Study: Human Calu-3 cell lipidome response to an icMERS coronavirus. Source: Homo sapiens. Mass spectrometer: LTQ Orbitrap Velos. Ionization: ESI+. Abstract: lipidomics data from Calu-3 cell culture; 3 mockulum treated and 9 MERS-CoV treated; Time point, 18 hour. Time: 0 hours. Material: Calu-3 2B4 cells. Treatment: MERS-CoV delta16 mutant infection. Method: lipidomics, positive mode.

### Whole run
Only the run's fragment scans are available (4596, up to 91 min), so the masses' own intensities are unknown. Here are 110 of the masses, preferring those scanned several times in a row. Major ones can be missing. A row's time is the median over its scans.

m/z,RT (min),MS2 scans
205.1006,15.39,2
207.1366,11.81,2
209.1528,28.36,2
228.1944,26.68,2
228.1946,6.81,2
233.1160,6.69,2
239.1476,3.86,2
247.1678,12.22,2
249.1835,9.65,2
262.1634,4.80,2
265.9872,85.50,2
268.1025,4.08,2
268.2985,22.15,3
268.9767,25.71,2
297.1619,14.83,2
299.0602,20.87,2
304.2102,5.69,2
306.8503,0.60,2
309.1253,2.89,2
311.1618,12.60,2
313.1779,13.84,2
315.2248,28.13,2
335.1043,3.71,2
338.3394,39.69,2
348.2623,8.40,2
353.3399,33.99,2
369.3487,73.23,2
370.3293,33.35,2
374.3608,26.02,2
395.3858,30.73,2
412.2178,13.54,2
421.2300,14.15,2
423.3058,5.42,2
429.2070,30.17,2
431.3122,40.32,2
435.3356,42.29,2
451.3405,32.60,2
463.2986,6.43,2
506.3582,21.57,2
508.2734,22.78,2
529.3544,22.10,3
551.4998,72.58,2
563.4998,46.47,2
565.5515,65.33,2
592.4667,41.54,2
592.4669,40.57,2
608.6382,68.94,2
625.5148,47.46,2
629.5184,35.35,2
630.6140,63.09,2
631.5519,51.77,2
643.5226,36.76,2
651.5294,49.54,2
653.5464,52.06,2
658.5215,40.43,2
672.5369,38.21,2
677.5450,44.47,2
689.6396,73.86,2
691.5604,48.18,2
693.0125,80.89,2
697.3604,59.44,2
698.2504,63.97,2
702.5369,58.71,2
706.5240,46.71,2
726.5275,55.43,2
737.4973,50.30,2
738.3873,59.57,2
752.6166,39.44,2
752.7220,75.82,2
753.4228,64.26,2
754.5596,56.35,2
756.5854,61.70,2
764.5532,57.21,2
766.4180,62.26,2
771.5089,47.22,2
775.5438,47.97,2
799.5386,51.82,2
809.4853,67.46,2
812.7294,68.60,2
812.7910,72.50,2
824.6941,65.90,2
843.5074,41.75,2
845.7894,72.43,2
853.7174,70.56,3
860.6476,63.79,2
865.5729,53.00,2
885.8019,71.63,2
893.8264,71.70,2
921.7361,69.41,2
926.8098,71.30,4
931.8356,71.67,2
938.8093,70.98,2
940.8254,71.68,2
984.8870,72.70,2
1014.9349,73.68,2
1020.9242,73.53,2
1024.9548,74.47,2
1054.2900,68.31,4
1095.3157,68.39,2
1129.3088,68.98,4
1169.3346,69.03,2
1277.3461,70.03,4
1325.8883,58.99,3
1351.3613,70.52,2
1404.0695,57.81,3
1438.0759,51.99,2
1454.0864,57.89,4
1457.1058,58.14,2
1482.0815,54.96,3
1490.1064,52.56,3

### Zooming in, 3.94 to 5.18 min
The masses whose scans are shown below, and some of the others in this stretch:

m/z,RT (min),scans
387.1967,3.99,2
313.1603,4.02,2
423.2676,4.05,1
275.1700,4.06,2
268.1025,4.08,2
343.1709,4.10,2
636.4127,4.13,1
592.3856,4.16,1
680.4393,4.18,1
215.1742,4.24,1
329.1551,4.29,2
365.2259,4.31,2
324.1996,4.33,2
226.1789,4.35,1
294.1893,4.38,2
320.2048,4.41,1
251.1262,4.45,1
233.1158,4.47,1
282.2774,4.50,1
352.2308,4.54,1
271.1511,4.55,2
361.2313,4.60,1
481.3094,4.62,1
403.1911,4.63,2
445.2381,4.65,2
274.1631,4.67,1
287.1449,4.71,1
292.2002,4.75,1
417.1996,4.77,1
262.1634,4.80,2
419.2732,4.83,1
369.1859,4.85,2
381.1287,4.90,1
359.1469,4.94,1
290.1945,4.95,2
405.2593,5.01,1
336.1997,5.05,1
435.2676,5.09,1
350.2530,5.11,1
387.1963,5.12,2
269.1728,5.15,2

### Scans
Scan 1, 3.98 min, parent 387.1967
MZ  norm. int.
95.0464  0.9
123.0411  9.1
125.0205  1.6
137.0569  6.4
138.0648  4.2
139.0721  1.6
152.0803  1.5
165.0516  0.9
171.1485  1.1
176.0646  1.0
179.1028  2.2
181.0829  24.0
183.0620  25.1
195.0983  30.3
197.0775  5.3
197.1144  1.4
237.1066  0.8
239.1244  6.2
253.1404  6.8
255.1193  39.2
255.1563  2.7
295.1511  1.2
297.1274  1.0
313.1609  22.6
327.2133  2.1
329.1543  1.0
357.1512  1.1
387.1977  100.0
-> Ion C17H32NaO8+, likely [M+Na]+ of C17H32O8; structure open. (p = 0.86)

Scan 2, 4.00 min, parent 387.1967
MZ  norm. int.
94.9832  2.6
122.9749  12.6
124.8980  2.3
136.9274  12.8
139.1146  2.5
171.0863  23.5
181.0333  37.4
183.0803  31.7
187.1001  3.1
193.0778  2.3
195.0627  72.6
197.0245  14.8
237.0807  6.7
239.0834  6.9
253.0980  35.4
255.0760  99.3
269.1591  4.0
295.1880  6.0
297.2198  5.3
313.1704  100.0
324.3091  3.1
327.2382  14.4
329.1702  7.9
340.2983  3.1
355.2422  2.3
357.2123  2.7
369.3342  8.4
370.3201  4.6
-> Ion formula probably C17H32NaO8+. A better scan would help confirm this. Some main peaks are unassigned, so the spectrum may be mixed.

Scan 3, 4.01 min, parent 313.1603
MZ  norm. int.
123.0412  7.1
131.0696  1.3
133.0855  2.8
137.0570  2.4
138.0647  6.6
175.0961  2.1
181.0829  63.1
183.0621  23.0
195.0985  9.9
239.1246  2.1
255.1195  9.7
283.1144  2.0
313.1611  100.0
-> Ion C14H26NaO6+, likely [M+Na]+ of C14H26O6; structure open. (p = 0.87)

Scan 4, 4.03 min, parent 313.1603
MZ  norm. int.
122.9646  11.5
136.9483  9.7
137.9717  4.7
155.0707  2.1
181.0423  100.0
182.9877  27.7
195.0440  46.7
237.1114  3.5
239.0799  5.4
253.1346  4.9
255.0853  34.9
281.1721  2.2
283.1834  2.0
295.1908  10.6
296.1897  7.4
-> Ion formula probably C14H26NaO6+. A better scan would help confirm this. Some main peaks are unassigned, so the spectrum may be mixed.

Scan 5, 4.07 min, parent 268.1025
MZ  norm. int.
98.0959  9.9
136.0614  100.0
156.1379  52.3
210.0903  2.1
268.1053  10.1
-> [M+H]+ of C10H13N5O4; a weak lead is Adenosine, Nc1ncnc2c1ncn2C1OC(CO)C(O)C1O or something close to it. (p = 0.64). Likely class: Purine nucleosides.
Structure candidates for C10H13N5O4 [M+H]+, most likely first:
- Adenosine, Nc1ncnc2c1ncn2C1OC(CO)C(O)C1O 49%
- other 51%

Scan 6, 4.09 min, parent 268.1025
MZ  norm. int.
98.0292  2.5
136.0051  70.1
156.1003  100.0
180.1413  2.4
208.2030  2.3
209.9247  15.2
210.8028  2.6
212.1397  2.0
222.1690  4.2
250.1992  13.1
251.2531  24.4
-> Ion formula C10H14N5O4+; adduct and structure open. A better scan would help confirm this. Some main peaks are unassigned, so the spectrum may be mixed.

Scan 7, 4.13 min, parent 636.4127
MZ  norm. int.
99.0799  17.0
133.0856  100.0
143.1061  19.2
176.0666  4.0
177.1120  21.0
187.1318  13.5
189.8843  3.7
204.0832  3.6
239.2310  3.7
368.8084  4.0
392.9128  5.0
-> Ion formula probably C28H62NO14+. (p = 0.64).
Structure candidates for C28H58O14 [M+NH4]+, most likely first:
- OCCOCCOCCOCCOCCOCCOCCCCOCCOCCOCCOCCOCCOCCO (in silico) 8%
- OCCOCCOCCOCCOCCOCCCCOCCOCCOCCOCCOCCOCCOCCO (in silico) 3%
- other 89%

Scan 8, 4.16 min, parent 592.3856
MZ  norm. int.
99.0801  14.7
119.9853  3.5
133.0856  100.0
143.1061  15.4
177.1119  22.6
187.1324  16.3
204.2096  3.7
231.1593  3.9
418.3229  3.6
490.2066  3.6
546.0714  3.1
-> Ion formula probably C26H58NO13+. (p = 0.62).
Structure candidates for C26H54O13 [M+NH4]+, most likely first:
- OCCOCCOCCOCCOCCOCCCCOCCOCCOCCOCCOCCOCCO 12%
- other 88%

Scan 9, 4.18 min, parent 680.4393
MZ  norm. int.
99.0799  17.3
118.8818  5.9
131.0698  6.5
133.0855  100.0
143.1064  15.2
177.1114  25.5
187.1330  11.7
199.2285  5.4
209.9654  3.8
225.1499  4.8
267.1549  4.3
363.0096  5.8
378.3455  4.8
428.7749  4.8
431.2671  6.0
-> Ion formula probably C30H66NO15+. (p = 0.65)

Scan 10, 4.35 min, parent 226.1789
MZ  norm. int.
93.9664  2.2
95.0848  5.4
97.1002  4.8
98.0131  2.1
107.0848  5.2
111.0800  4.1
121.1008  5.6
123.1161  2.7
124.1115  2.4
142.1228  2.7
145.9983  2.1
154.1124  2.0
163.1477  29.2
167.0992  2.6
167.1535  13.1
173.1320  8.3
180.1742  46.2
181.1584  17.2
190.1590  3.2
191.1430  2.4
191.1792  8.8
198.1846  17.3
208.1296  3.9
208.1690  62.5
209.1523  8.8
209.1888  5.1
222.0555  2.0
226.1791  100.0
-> Ion formula C13H24NO2+; adduct and structure open. (p = 1.00)

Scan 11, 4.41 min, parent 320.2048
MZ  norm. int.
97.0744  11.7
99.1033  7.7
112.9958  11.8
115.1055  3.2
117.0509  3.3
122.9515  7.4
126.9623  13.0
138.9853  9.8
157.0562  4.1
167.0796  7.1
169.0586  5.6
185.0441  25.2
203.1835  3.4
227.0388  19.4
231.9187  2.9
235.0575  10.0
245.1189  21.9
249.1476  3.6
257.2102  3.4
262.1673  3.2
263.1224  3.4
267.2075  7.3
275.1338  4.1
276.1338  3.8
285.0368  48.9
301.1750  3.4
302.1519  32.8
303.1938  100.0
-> Ion formula probably C15H30NO6+. A better scan would help confirm this. Some main peaks are unassigned, so the spectrum may be mixed.

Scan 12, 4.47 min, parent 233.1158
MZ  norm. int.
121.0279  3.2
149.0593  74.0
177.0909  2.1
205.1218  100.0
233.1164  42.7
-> Ion formula C14H17O3+; adduct and structure open. (p = 1.00)

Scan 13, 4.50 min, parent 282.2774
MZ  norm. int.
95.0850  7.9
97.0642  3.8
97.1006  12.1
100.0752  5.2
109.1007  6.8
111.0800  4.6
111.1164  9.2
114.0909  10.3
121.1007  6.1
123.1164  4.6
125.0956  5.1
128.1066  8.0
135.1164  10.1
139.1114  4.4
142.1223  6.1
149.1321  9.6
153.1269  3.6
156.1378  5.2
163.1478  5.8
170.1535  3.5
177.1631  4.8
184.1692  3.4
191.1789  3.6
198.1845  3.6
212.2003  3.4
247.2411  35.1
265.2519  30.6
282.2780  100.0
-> Tentatively the lipid FA 18:1 amide (C18H35NO, [M+H]+). (p = 0.61)

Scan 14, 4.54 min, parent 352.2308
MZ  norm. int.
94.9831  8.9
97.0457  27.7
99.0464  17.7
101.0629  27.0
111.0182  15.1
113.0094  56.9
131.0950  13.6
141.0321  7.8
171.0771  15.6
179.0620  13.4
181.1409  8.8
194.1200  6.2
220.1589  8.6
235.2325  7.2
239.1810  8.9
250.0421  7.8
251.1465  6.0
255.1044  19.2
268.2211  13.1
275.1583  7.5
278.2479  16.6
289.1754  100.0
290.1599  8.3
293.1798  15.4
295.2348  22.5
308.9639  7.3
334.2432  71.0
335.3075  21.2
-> Ion formula C16H34NO7+; adduct and structure open. A better scan would help confirm this. Some main peaks are unassigned, so the spectrum may be mixed.

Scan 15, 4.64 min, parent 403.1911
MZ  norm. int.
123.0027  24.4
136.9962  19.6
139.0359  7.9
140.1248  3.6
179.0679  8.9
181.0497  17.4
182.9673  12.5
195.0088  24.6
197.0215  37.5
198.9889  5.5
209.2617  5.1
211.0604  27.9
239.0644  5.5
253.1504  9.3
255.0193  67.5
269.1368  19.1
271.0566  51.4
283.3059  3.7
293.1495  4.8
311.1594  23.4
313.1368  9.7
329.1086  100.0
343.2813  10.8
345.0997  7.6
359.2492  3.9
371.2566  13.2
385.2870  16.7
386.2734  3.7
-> Ion formula probably C17H32NaO9+. A better scan would help confirm this. Some main peaks are unassigned, so the spectrum may be mixed.

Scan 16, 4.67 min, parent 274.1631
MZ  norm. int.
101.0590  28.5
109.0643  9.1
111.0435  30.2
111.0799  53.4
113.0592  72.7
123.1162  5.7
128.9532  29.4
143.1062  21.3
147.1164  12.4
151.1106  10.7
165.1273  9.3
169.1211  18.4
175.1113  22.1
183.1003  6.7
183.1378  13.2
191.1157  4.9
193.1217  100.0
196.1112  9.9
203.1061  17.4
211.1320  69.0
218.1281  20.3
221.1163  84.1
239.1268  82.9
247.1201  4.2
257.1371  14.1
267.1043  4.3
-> Ion formula C13H24NO5+; adduct and structure open. (p = 1.00)

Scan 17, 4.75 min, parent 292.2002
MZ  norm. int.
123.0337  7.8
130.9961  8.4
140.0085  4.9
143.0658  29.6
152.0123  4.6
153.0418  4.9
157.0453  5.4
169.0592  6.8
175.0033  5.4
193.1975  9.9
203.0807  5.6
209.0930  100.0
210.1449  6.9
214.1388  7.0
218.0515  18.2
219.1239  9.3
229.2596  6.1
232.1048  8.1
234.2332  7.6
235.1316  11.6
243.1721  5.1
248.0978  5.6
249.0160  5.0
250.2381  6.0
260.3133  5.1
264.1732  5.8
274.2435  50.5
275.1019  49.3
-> Ion formula probably C16H26N3O2+. A better scan would help confirm this. Some main peaks are unassigned, so the spectrum may be mixed.

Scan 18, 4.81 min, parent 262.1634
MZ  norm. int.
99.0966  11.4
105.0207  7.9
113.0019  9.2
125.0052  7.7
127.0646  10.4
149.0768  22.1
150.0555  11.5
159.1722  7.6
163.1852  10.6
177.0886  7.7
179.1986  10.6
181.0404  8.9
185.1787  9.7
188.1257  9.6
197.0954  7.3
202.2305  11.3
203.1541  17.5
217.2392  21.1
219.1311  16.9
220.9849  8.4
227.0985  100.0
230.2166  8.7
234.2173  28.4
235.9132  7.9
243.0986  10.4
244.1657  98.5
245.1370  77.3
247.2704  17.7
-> Ion formula probably C12H24NO5+. Some main peaks are unassigned, so the spectrum may be mixed.

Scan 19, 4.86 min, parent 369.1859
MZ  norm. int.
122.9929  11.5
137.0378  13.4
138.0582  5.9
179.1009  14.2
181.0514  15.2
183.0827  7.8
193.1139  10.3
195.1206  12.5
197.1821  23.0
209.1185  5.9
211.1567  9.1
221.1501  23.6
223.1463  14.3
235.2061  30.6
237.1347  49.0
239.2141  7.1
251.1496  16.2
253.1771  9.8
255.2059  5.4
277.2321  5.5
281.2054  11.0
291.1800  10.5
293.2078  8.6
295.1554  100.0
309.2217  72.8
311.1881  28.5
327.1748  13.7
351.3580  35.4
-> Ion formula probably C17H30NaO7+. A better scan would help confirm this.

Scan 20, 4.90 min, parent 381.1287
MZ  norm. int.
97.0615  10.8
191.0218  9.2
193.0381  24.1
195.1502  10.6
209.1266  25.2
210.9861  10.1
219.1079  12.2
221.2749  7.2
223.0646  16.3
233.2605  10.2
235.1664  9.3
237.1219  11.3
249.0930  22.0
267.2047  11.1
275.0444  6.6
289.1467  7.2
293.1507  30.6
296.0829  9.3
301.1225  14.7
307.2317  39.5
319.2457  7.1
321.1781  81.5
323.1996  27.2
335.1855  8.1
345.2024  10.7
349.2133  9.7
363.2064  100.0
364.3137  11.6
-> Ion formula probably C20H22NaO6+.

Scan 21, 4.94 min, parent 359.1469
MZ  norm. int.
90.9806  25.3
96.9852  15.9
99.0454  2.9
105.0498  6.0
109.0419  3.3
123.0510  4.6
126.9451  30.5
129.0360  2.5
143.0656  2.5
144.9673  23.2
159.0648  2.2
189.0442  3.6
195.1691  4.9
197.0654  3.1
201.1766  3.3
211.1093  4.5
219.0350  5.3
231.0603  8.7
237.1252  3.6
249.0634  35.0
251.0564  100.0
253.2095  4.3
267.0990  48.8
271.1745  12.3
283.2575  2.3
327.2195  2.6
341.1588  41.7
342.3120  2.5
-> Ion formula C20H23O6+; adduct and structure open. A better scan would help confirm this. Some main peaks are unassigned, so the spectrum may be mixed.

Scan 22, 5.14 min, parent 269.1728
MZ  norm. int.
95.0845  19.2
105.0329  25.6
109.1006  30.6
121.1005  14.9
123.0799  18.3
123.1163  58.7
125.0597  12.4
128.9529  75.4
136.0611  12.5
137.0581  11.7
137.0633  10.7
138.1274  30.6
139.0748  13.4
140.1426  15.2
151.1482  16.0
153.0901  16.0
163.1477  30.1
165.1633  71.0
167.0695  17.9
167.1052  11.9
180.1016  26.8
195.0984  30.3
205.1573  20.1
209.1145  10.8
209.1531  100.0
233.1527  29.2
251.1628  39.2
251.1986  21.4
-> Ion formula C15H25O4+; adduct and structure open. (p = 0.99)

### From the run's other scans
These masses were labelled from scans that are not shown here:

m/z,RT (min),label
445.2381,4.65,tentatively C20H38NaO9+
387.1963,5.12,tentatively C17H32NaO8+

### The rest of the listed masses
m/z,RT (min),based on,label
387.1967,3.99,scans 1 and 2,probably C17H32O8 [M+Na]+
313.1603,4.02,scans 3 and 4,probably C14H26O6 [M+Na]+
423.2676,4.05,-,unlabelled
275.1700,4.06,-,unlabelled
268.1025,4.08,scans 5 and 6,"tentatively Adenosine or an isomer, C10H13N5O4 [M+H]+"
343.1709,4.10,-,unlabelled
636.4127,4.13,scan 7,tentatively C28H62NO14+
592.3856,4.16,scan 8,tentatively C26H58NO13+
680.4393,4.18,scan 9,tentatively C30H66NO15+
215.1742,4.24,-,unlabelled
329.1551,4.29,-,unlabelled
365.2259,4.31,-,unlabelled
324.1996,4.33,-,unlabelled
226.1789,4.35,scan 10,C13H24NO2+
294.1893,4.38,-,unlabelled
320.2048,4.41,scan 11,tentatively C15H30NO6+ (the spectrum may be mixed)
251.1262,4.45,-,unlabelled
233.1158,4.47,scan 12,C14H17O3+
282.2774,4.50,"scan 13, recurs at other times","tentatively FA 18:1 amide, C18H35NO [M+H]+, usually a lab contaminant (perhaps background, or a peak's tail)"
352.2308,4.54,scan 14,probably C16H34NO7+ (the spectrum may be mixed)
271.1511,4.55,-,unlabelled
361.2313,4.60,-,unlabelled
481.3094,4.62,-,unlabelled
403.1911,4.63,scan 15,tentatively C17H32NaO9+ (the spectrum may be mixed)
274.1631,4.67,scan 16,C13H24NO5+
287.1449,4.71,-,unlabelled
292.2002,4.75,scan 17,tentatively C16H26N3O2+ (the spectrum may be mixed)
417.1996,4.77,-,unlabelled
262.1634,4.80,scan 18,tentatively C12H24NO5+ (the spectrum may be mixed)
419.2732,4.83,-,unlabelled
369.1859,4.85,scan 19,tentatively C17H30NaO7+
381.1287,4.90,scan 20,tentatively C20H22NaO6+
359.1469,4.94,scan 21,probably C20H23O6+ (the spectrum may be mixed)
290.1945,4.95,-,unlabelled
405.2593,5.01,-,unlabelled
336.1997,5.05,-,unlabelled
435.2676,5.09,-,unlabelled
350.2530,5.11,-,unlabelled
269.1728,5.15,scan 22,C15H25O4+